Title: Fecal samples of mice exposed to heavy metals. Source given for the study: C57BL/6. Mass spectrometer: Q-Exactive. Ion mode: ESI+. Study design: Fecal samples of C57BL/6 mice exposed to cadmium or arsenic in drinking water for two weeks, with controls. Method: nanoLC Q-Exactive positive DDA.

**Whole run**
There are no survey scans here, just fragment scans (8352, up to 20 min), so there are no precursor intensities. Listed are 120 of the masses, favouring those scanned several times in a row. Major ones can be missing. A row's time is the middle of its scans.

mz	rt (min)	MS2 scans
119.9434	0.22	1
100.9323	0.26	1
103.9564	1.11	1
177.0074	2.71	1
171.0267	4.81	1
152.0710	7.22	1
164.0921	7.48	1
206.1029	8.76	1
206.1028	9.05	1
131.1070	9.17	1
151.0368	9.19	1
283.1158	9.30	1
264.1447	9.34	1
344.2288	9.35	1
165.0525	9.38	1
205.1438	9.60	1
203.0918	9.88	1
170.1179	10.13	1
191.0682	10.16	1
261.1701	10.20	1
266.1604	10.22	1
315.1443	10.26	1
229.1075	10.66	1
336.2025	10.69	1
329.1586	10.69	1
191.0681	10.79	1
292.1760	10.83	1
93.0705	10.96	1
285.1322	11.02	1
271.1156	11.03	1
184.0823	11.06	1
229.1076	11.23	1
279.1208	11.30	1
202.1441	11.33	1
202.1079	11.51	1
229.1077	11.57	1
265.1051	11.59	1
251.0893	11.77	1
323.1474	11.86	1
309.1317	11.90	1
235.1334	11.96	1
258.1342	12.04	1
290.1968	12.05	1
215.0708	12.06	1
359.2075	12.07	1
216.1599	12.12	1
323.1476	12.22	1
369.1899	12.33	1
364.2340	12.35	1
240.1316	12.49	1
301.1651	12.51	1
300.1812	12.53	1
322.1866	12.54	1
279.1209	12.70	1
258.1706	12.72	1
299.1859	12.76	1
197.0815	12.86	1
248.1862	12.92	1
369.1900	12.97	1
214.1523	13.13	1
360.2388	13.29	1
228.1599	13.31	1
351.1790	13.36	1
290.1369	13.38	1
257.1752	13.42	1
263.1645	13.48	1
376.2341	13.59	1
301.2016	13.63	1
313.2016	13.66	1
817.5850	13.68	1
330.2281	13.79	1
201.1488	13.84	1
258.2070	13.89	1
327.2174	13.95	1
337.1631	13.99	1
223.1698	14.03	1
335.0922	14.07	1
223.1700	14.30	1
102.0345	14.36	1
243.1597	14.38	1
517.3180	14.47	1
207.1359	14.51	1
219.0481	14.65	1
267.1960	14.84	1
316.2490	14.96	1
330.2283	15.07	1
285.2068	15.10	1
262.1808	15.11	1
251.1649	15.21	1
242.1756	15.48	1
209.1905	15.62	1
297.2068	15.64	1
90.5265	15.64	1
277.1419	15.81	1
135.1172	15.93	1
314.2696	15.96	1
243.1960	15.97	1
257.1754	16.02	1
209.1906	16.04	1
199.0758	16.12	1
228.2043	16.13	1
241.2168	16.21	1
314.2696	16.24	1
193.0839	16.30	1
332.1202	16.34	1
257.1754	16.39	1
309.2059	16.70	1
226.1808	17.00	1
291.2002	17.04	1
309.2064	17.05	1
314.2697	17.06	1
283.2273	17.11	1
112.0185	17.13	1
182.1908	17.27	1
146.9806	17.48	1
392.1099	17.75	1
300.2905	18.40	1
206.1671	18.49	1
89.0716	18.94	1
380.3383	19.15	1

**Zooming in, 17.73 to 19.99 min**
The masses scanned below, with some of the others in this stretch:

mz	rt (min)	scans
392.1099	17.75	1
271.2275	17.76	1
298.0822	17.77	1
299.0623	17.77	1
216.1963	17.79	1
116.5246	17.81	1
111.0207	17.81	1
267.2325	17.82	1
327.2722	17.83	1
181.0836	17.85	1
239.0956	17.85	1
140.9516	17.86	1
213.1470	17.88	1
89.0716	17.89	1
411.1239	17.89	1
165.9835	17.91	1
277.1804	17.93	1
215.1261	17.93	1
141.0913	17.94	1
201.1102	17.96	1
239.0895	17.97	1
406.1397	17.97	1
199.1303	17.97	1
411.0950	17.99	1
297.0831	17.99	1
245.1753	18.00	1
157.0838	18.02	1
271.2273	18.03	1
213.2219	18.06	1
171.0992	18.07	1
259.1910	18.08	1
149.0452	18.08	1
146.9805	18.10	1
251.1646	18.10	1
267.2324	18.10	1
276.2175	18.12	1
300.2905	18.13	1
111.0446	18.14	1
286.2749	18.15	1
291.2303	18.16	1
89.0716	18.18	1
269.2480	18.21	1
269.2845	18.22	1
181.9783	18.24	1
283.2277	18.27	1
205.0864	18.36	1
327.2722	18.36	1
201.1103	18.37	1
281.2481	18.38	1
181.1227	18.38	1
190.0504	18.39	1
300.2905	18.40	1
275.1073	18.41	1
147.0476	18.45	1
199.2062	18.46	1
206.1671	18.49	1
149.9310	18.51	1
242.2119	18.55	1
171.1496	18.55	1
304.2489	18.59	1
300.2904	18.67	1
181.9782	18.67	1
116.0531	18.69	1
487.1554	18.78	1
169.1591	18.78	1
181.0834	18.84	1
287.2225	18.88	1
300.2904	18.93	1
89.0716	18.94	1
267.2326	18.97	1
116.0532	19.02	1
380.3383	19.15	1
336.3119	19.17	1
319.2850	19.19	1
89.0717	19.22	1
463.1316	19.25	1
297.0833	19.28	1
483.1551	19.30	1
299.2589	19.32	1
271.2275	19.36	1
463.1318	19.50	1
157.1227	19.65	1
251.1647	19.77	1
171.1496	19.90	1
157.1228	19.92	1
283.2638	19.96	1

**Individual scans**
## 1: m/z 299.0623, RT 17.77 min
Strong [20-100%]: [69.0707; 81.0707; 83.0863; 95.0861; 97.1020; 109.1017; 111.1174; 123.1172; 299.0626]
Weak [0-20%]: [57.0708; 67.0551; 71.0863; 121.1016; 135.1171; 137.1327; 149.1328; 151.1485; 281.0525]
Neutral losses: H2O to 281.0525. Small ions: 97.1020 C7H13+, 95.0861 C7H11+, 83.0863 C6H11+, 81.0707 C6H9+, 71.0863 C5H11+, 69.0707 C5H9+, 67.0551 C5H7+, 57.0708 C4H9+.

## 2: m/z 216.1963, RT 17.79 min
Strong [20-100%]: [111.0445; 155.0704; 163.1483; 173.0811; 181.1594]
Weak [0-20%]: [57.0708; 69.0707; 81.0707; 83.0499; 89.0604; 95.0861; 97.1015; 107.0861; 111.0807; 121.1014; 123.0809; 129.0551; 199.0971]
Likely formula C12H22O2 ([M+NH4]+, ion C12H26NO2+).

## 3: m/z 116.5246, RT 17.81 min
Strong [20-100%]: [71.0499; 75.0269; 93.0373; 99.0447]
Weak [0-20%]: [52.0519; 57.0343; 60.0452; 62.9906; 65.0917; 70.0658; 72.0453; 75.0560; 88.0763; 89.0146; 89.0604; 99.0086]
No annotation.

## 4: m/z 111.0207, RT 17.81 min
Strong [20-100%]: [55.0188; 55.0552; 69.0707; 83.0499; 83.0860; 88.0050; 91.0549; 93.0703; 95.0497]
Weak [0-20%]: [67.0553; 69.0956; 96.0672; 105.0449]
Small ions: 55.0188 C3H3O+.

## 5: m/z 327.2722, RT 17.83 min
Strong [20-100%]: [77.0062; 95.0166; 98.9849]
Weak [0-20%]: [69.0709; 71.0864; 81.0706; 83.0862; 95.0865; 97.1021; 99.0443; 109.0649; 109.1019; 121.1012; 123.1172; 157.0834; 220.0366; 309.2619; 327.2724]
Small ions: 123.1172 C9H15+, 109.1019 C8H13+, 95.0865 C7H11+, 83.0862 C6H11+, 71.0864 C5H11+, 69.0709 C5H9+.

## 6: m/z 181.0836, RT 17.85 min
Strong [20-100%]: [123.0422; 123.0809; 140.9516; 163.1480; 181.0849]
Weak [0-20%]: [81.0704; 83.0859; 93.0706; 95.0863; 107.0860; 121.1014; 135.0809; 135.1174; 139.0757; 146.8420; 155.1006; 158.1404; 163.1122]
Ion formula probably C8H14NaO3+. This spectrum alone may not be enough to confirm it. (p = 0.63).
Assigned peaks: 181.0849: C8H14NaO3+ (precursor) | 139.0757: C8H11O2+ | 123.0422: C5H8NaO2+ | 107.0860: C8H11+ | 95.0863: C7H11+ | 93.0706: C7H9+ | 83.0859: C6H11+ | 81.0704: C6H9+

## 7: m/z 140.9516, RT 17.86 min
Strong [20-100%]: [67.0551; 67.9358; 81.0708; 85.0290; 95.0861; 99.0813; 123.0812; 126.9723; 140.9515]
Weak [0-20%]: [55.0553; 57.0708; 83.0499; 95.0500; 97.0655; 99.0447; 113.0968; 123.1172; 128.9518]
No confident match or formula.

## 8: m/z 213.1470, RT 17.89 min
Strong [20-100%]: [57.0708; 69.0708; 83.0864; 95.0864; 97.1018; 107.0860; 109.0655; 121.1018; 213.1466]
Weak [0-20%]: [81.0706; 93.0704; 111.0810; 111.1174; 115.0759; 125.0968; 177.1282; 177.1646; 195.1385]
Small ions: 107.0860 C8H11+, 57.0708 C4H9+.

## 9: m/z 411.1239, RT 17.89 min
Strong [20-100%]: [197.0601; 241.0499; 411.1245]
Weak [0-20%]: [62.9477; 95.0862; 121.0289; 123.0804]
Candidate ion formulas, none certain: C26H19O5+ 0.73. If C26H19O5+: peaks explained: 241.0499 C14H9O4+, 197.0601 C13H9O2+, 121.0289 C7H5O2+.

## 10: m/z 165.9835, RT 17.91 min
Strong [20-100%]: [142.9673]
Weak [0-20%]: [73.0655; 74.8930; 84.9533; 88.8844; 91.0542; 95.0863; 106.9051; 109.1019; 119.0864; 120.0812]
Unknown.

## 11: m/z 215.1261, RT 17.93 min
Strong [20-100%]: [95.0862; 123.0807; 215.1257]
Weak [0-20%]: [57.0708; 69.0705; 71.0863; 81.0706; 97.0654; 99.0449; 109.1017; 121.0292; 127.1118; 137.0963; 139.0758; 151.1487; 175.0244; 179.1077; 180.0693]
Small ions: 71.0863 C5H11+, 57.0708 C4H9+.

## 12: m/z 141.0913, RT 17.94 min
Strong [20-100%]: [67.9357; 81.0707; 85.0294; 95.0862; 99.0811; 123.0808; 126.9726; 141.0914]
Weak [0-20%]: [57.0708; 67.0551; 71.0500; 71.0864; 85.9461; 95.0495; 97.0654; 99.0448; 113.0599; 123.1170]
Likely formula C8H12O2 ([M+H]+, ion C8H13O2+). (p = 0.75).
Structure candidates for C8H12O2 [M+H]+, most likely first: 4-ethenyl-4-methyloxan-2-one, C=CC1(C)CCOC(=O)C1 (0.06) | 5-(2-methylprop-2-enyl)oxolan-2-one, C=C(C)CC1CCC(=O)O1 (0.04) | none of these (0.90)
Assigned peaks: 141.0914: C8H13O2+ (precursor) | 113.0599: C6H9O2+ | 99.0811: C6H11O+ | 99.0448: C5H7O2+ | 97.0654: C6H9O+ | 95.0862: C7H11+ | 95.0495: C6H7O+ | 85.0294: C4H5O2+ | 81.0707: C6H9+ | 71.0864: C5H11+ | 71.0500: C4H7O+ | 67.0551: C5H7+ | 57.0708: C4H9+

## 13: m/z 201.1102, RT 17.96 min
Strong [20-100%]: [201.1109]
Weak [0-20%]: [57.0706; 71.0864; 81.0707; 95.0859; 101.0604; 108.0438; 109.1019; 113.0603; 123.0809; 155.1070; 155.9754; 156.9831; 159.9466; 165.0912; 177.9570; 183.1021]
Small ions: 71.0864 C5H11+, 57.0706 C4H9+.

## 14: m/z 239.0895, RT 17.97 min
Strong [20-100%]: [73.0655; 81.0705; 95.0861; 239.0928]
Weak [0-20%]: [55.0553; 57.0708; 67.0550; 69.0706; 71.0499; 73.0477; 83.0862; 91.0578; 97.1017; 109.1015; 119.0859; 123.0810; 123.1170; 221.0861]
Candidate ion formulas, none certain: C10H16NaO5+ 0.09. Small ions: 109.1015 C8H13+, 97.1017 C7H13+, 95.0861 C7H11+, 83.0862 C6H11+, 81.0705 C6H9+, 73.0655 C4H9O+, 71.0499 C4H7O+, 69.0706 C5H9+, 67.0550 C5H7+, 57.0708 C4H9+, 55.0553 C4H7+.

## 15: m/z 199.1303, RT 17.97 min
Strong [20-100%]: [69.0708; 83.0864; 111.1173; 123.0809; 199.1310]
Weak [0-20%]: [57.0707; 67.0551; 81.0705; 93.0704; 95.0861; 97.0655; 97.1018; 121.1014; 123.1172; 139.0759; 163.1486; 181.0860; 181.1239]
Small ions: 57.0707 C4H9+.

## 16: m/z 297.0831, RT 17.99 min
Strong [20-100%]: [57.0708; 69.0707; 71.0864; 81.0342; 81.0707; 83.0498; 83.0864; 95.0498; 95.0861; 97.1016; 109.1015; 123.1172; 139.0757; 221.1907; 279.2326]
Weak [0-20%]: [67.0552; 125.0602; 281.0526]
Small ions: 95.0861 C7H11+, 95.0498 C6H7O+, 83.0864 C6H11+, 83.0498 C5H7O+, 81.0707 C6H9+, 81.0342 C5H5O+, 71.0864 C5H11+, 69.0707 C5H9+, 67.0552 C5H7+, 57.0708 C4H9+.

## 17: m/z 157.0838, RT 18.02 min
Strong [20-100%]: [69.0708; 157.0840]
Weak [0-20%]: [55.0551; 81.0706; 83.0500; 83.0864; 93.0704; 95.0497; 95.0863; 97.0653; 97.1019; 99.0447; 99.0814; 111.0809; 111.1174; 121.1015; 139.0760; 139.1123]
Ion formula probably C6H14NaO3+. This scan alone may not settle the call.

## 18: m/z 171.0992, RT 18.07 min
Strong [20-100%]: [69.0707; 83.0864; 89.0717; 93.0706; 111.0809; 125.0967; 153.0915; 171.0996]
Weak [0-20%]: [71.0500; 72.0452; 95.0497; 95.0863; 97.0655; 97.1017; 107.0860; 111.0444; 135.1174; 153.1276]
Small ions: 97.0655 C6H9O+, 95.0497 C6H7O+.

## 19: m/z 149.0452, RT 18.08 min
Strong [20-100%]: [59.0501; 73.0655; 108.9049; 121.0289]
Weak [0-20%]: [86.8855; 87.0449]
Small ions: 87.0449 C4H7O2+, 73.0655 C4H9O+, 59.0501 C3H7O+.

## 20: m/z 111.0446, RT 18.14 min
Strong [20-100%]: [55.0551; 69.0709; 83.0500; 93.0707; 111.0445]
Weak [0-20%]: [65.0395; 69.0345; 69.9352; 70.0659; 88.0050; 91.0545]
Neutral losses: CO to 83.0500, C2H2O to 69.0345, CH2O2 to 65.0395. Small ions: 83.0500 C5H7O+, 69.0345 C4H5O+, 65.0395 C5H5+, 55.0551 C4H7+.

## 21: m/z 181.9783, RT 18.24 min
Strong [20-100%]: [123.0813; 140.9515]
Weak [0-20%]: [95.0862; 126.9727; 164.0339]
Not annotated.

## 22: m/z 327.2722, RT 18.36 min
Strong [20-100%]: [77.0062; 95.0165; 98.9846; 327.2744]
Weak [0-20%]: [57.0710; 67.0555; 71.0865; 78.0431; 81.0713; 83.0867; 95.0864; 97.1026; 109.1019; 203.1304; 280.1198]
Small ions: 109.1019 C8H13+, 97.1026 C7H13+, 95.0864 C7H11+, 83.0867 C6H11+, 71.0865 C5H11+, 57.0710 C4H9+.

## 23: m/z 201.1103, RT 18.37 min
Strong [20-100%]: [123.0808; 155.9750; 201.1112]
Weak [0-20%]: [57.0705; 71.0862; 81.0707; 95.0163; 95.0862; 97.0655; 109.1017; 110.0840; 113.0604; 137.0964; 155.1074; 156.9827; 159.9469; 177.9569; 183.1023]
Small ions: 71.0862 C5H11+, 57.0705 C4H9+.

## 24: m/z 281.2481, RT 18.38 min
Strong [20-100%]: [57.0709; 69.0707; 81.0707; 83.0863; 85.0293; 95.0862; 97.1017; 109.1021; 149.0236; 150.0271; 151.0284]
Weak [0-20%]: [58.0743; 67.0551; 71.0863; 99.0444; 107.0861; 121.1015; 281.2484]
Ion formula C18H33O2+; adduct and structure open. (p = 1.00).
Assigned peaks: 281.2484: C18H33O2+ (precursor) | 121.1015: C9H13+ | 109.1021: C8H13+ | 107.0861: C8H11+ | 99.0444: C5H7O2+ | 97.1017: C7H13+ | 95.0862: C7H11+ | 85.0293: C4H5O2+ | 83.0863: C6H11+ | 81.0707: C6H9+ | 71.0863: C5H11+ | 69.0707: C5H9+ | 67.0551: C5H7+ | 57.0709: C4H9+

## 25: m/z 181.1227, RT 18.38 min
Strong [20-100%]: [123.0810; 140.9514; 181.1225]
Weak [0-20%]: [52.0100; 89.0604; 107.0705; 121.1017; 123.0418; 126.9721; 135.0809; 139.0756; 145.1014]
Likely formula C11H16O2 ([M+H]+, ion C11H17O2+). (p = 0.88).
Assigned peaks: 181.1225: C11H17O2+ (precursor) | 145.1014: C11H13+ | 139.0756: C8H11O2+ | 135.0809: C9H11O+ | 121.1017: C9H13+

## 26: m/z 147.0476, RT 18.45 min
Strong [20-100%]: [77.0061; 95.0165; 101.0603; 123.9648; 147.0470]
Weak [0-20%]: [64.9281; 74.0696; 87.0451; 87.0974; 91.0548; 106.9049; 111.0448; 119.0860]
Small ions: 87.0451 C4H7O2+.

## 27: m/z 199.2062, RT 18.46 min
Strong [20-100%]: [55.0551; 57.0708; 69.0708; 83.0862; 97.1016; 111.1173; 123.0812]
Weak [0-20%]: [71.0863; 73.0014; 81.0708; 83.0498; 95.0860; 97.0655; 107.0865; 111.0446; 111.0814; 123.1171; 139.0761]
Likely formula C13H26O ([M+H]+, ion C13H27O+). (p = 0.92).
Assigned peaks: 111.1173: C8H15+ | 97.1016: C7H13+ | 95.0860: C7H11+ | 83.0862: C6H11+ | 81.0708: C6H9+ | 71.0863: C5H11+ | 69.0708: C5H9+ | 57.0708: C4H9+ | 55.0551: C4H7+

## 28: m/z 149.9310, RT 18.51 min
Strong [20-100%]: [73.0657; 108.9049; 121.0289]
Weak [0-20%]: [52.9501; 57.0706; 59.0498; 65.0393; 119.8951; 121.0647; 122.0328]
Unassigned.

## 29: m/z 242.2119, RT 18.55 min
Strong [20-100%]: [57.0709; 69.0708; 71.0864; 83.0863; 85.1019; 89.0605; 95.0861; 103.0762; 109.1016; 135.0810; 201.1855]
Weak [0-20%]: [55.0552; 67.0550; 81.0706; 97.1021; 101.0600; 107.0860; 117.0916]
Ion formula C14H28NO2+; adduct and structure open. (p = 0.94).
Assigned peaks: 201.1855: C12H25O2+ | 117.0916: C6H13O2+ | 109.1016: C8H13+ | 107.0860: C8H11+ | 103.0762: C5H11O2+ | 101.0600: C5H9O2+ | 97.1021: C7H13+ | 95.0861: C7H11+ | 85.1019: C6H13+ | 83.0863: C6H11+ | 81.0706: C6H9+ | 71.0864: C5H11+ | 69.0708: C5H9+ | 67.0550: C5H7+ | 57.0709: C4H9+ | 55.0552: C4H7+

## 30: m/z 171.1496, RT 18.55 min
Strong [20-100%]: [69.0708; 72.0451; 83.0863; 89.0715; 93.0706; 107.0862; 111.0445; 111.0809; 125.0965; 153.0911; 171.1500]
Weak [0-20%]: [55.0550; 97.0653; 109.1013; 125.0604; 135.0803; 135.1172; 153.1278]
Ion formula probably C9H19N2O+. This spectrum alone may not be enough to confirm it. (p = 0.71).
Structure candidates for C9H18N2O [M+H]+, most likely first: 3-Cyclohexyl-1,1-dimethylurea, CN(C)C(=O)NC1CCCCC1 (0.14) | none of these (0.86)
Assigned peaks: 171.1500: C9H19N2O+ (precursor) | 125.0965: C8H13O+ | 111.0809: C7H11O+ | 109.1013: C8H13+ | 107.0862: C8H11+ | 97.0653: C6H9O+ | 93.0706: C7H9+ | 89.0715: C3H9N2O+ | 83.0863: C6H11+ | 72.0451: C3H6NO+ | 69.0708: C5H9+ | 55.0550: C4H7+

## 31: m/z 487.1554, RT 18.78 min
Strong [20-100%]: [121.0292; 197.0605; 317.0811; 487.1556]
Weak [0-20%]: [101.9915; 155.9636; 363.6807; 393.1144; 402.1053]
Candidate ion formulas, none certain: C24H27N2O7S+ 0.13.

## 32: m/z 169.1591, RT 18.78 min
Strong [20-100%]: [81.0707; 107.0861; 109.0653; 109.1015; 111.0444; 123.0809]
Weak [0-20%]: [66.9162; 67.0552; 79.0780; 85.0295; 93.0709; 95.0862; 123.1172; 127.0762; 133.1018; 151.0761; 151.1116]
Likely formula C11H20O ([M+H]+, ion C11H21O+). Some main peaks are unassigned, so the spectrum may be mixed.

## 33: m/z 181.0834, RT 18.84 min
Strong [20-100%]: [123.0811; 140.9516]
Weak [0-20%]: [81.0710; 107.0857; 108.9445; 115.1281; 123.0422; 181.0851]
Small ions: 81.0710 C6H9+.

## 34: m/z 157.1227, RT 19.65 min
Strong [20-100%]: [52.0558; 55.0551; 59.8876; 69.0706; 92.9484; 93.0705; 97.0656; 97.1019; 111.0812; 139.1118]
Likely formula C9H16O2 ([M+H]+, ion C9H17O2+). (p = 0.94).
Structure candidates for C9H16O2 [M+H]+, most likely first: Hept-trans-2-en-1-yl acetate, CCCCC=CCOC(C)=O (0.25) | Allyl hexanoate, C=CCOC(=O)CCCCC (0.08) | hex-2-en-1-yl propanoate, CCCC=CCOC(=O)CC (0.05) | Delta-nonalactone, CCCCC1CCCC(=O)O1 (0.04) | none of these (0.58)
Assigned peaks: 139.1118: C9H15O+ | 111.0812: C7H11O+ | 97.1019: C7H13+ | 97.0656: C6H9O+ | 93.0705: C7H9+ | 69.0706: C5H9+ | 55.0551: C4H7+

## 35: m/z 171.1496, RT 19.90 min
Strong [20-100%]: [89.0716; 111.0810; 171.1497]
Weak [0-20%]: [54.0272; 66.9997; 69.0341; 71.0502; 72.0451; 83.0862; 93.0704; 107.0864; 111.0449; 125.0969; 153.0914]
Likely formula C9H18N2O ([M+H]+, ion C9H19N2O+). (p = 0.95).
Structure candidates for C9H18N2O [M+H]+, most likely first: 3-Cyclohexyl-1,1-dimethylurea, CN(C)C(=O)NC1CCCCC1 (0.20) | [(E)-hex-2-enyl] N,N-dimethylcarbamimidate, CCCC=CCOC(=N)N(C)C (0.06) | none of these (0.74)
Assigned peaks: 171.1497: C9H19N2O+ (precursor) | 125.0969: C8H13O+ | 111.0810: C7H11O+ | 107.0864: C8H11+ | 93.0704: C7H9+ | 89.0716: C3H9N2O+ | 83.0862: C6H11+ | 72.0451: C3H6NO+ | 71.0502: C4H7O+ | 69.0341: C4H5O+

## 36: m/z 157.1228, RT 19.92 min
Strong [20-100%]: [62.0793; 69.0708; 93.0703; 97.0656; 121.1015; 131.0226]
Likely formula C9H16O2 ([M+H]+, ion C9H17O2+). (p = 0.94).
Structure candidates for C9H16O2 [M+H]+, most likely first: Allyl hexanoate, C=CCOC(=O)CCCCC (0.37) | 5-methyl-5-(2-methylpropyl)oxolan-2-one, CC(C)CC1(C)CCC(=O)O1 (0.04) | none of these (0.59)
Assigned peaks: 121.1015: C9H13+ | 97.0656: C6H9O+ | 93.0703: C7H9+ | 69.0708: C5H9+

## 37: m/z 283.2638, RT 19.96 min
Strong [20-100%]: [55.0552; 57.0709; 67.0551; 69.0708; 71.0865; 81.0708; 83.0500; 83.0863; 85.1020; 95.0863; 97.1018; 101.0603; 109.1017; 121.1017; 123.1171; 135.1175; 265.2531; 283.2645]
Likely formula C18H34O2 ([M+H]+, ion C18H35O2+). (p = 0.81).
Assigned peaks: 283.2645: C18H35O2+ (precursor) | 265.2531: C18H33O+ | 135.1175: C10H15+ | 123.1171: C9H15+ | 121.1017: C9H13+ | 109.1017: C8H13+ | 101.0603: C5H9O2+ | 97.1018: C7H13+ | 95.0863: C7H11+ | 85.1020: C6H13+ | 83.0863: C6H11+ | 83.0500: C5H7O+ | 81.0708: C6H9+ | 71.0865: C5H11+ | 69.0708: C5H9+ | 67.0551: C5H7+ | 57.0709: C4H9+ | 55.0552: C4H7+

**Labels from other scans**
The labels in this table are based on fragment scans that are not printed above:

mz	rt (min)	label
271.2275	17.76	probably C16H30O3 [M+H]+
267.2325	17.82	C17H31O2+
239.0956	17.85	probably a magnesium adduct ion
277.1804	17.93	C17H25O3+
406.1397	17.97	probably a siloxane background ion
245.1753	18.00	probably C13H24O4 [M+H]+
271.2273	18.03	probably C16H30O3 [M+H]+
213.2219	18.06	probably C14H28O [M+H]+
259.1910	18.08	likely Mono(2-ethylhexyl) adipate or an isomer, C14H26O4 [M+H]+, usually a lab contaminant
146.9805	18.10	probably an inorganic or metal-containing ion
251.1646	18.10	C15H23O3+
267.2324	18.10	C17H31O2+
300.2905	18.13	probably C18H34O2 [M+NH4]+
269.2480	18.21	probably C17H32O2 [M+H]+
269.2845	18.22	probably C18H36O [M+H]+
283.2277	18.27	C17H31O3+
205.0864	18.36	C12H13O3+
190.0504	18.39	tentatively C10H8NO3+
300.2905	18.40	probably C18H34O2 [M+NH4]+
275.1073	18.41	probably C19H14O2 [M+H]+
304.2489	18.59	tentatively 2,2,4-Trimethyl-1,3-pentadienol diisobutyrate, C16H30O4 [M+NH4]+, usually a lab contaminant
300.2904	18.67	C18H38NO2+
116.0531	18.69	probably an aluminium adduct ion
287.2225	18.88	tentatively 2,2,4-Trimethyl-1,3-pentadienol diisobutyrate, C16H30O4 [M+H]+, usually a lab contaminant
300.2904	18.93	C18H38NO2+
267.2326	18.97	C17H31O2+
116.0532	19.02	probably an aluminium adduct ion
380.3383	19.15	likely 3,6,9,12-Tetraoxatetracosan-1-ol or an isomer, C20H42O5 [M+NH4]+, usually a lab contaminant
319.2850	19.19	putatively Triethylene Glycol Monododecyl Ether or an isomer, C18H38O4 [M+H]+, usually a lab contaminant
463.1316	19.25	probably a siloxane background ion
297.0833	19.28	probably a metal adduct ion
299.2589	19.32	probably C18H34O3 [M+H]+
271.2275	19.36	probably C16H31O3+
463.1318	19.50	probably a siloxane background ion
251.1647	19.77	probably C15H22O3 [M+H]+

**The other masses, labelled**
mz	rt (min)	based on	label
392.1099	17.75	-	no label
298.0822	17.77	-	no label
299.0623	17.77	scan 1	no label
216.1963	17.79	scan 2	probably C12H22O2 [M+NH4]+
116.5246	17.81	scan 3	no label
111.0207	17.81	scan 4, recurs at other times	no label (perhaps background, or a peak's tail)
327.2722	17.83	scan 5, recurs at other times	no label (perhaps background, or a peak's tail)
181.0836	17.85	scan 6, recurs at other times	tentatively C8H14NaO3+ (perhaps background, or a peak's tail)
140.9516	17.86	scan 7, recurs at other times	no label (perhaps background, or a peak's tail)
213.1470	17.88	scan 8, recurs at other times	no label (perhaps background, or a peak's tail)
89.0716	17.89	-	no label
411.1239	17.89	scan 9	no label
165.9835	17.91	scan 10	no label
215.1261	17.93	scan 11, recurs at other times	no label (perhaps background, or a peak's tail)
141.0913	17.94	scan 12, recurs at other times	probably C8H12O2 [M+H]+ (perhaps background, or a peak's tail)
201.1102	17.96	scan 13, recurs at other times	no label (perhaps background, or a peak's tail)
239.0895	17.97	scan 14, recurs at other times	no label (perhaps background, or a peak's tail)
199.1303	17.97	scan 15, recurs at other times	no label (perhaps background, or a peak's tail)
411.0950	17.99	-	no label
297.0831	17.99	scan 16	no label
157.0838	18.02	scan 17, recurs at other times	tentatively C6H14NaO3+ (perhaps background, or a peak's tail)
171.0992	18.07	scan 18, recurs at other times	no label (perhaps background, or a peak's tail)
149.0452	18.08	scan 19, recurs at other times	no label (perhaps background, or a peak's tail)
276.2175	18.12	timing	probably [M+NH4]+ of the molecule that gives 259.1910 (likely Mono(2-ethylhexyl) adipate or an isomer), usually a lab contaminant
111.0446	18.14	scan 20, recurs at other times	no label (perhaps background, or a peak's tail)
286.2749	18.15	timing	probably [M+NH4]+ of the molecule that gives 269.2480 (C17H32O2)
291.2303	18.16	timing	probably [M+Na]+ of the molecule that gives 269.2480 (C17H32O2)
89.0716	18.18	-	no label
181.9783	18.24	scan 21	no label
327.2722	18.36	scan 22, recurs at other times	no label (perhaps background, or a peak's tail)
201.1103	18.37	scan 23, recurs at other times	no label (perhaps background, or a peak's tail)
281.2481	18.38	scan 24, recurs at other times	C18H33O2+ (perhaps background, or a peak's tail)
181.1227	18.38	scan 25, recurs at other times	probably C11H16O2 [M+H]+ (perhaps background, or a peak's tail)
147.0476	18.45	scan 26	no label
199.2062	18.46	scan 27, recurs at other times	probably C13H26O [M+H]+ (perhaps background, or a peak's tail)
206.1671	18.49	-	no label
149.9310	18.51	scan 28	no label
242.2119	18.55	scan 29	C14H28NO2+
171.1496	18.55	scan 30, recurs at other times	tentatively C9H19N2O+ (perhaps background, or a peak's tail)
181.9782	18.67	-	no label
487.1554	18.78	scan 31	no label
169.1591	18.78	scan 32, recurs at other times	probably C11H20O [M+H]+ (the spectrum may be mixed) (perhaps background, or a peak's tail)
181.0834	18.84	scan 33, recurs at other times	no label (perhaps background, or a peak's tail)
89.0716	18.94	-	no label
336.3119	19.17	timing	probably [M+NH4]+ of the molecule that gives 319.2850 (putatively Triethylene Glycol Monododecyl Ether or an isomer), usually a lab contaminant
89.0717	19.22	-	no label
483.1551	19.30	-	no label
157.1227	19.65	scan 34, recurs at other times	probably C9H16O2 [M+H]+ (perhaps background, or a peak's tail)
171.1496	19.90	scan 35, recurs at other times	probably C9H18N2O [M+H]+ (perhaps background, or a peak's tail)
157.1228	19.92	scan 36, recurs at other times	probably C9H16O2 [M+H]+ (perhaps background, or a peak's tail)
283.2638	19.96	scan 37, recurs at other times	probably C18H34O2 [M+H]+ (perhaps background, or a peak's tail)

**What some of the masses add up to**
- At 18.08 min, 2 masses probably come from one molecule, likely Mono(2-ethylhexyl) adipate or an isomer (C14H26O4), usually a lab contaminant: 259.1910 [M+H]+ and 276.2175 [M+NH4]+.
- At 18.21 min, 3 masses probably come from one molecule, C17H32O2: 269.2480 [M+H]+, 291.2303 [M+Na]+ and 286.2749 [M+NH4]+.
- At 19.19 min, 2 masses probably come from one molecule, putatively Triethylene Glycol Monododecyl Ether or an isomer (C18H38O4), usually a lab contaminant: 319.2850 [M+H]+ and 336.3119 [M+NH4]+.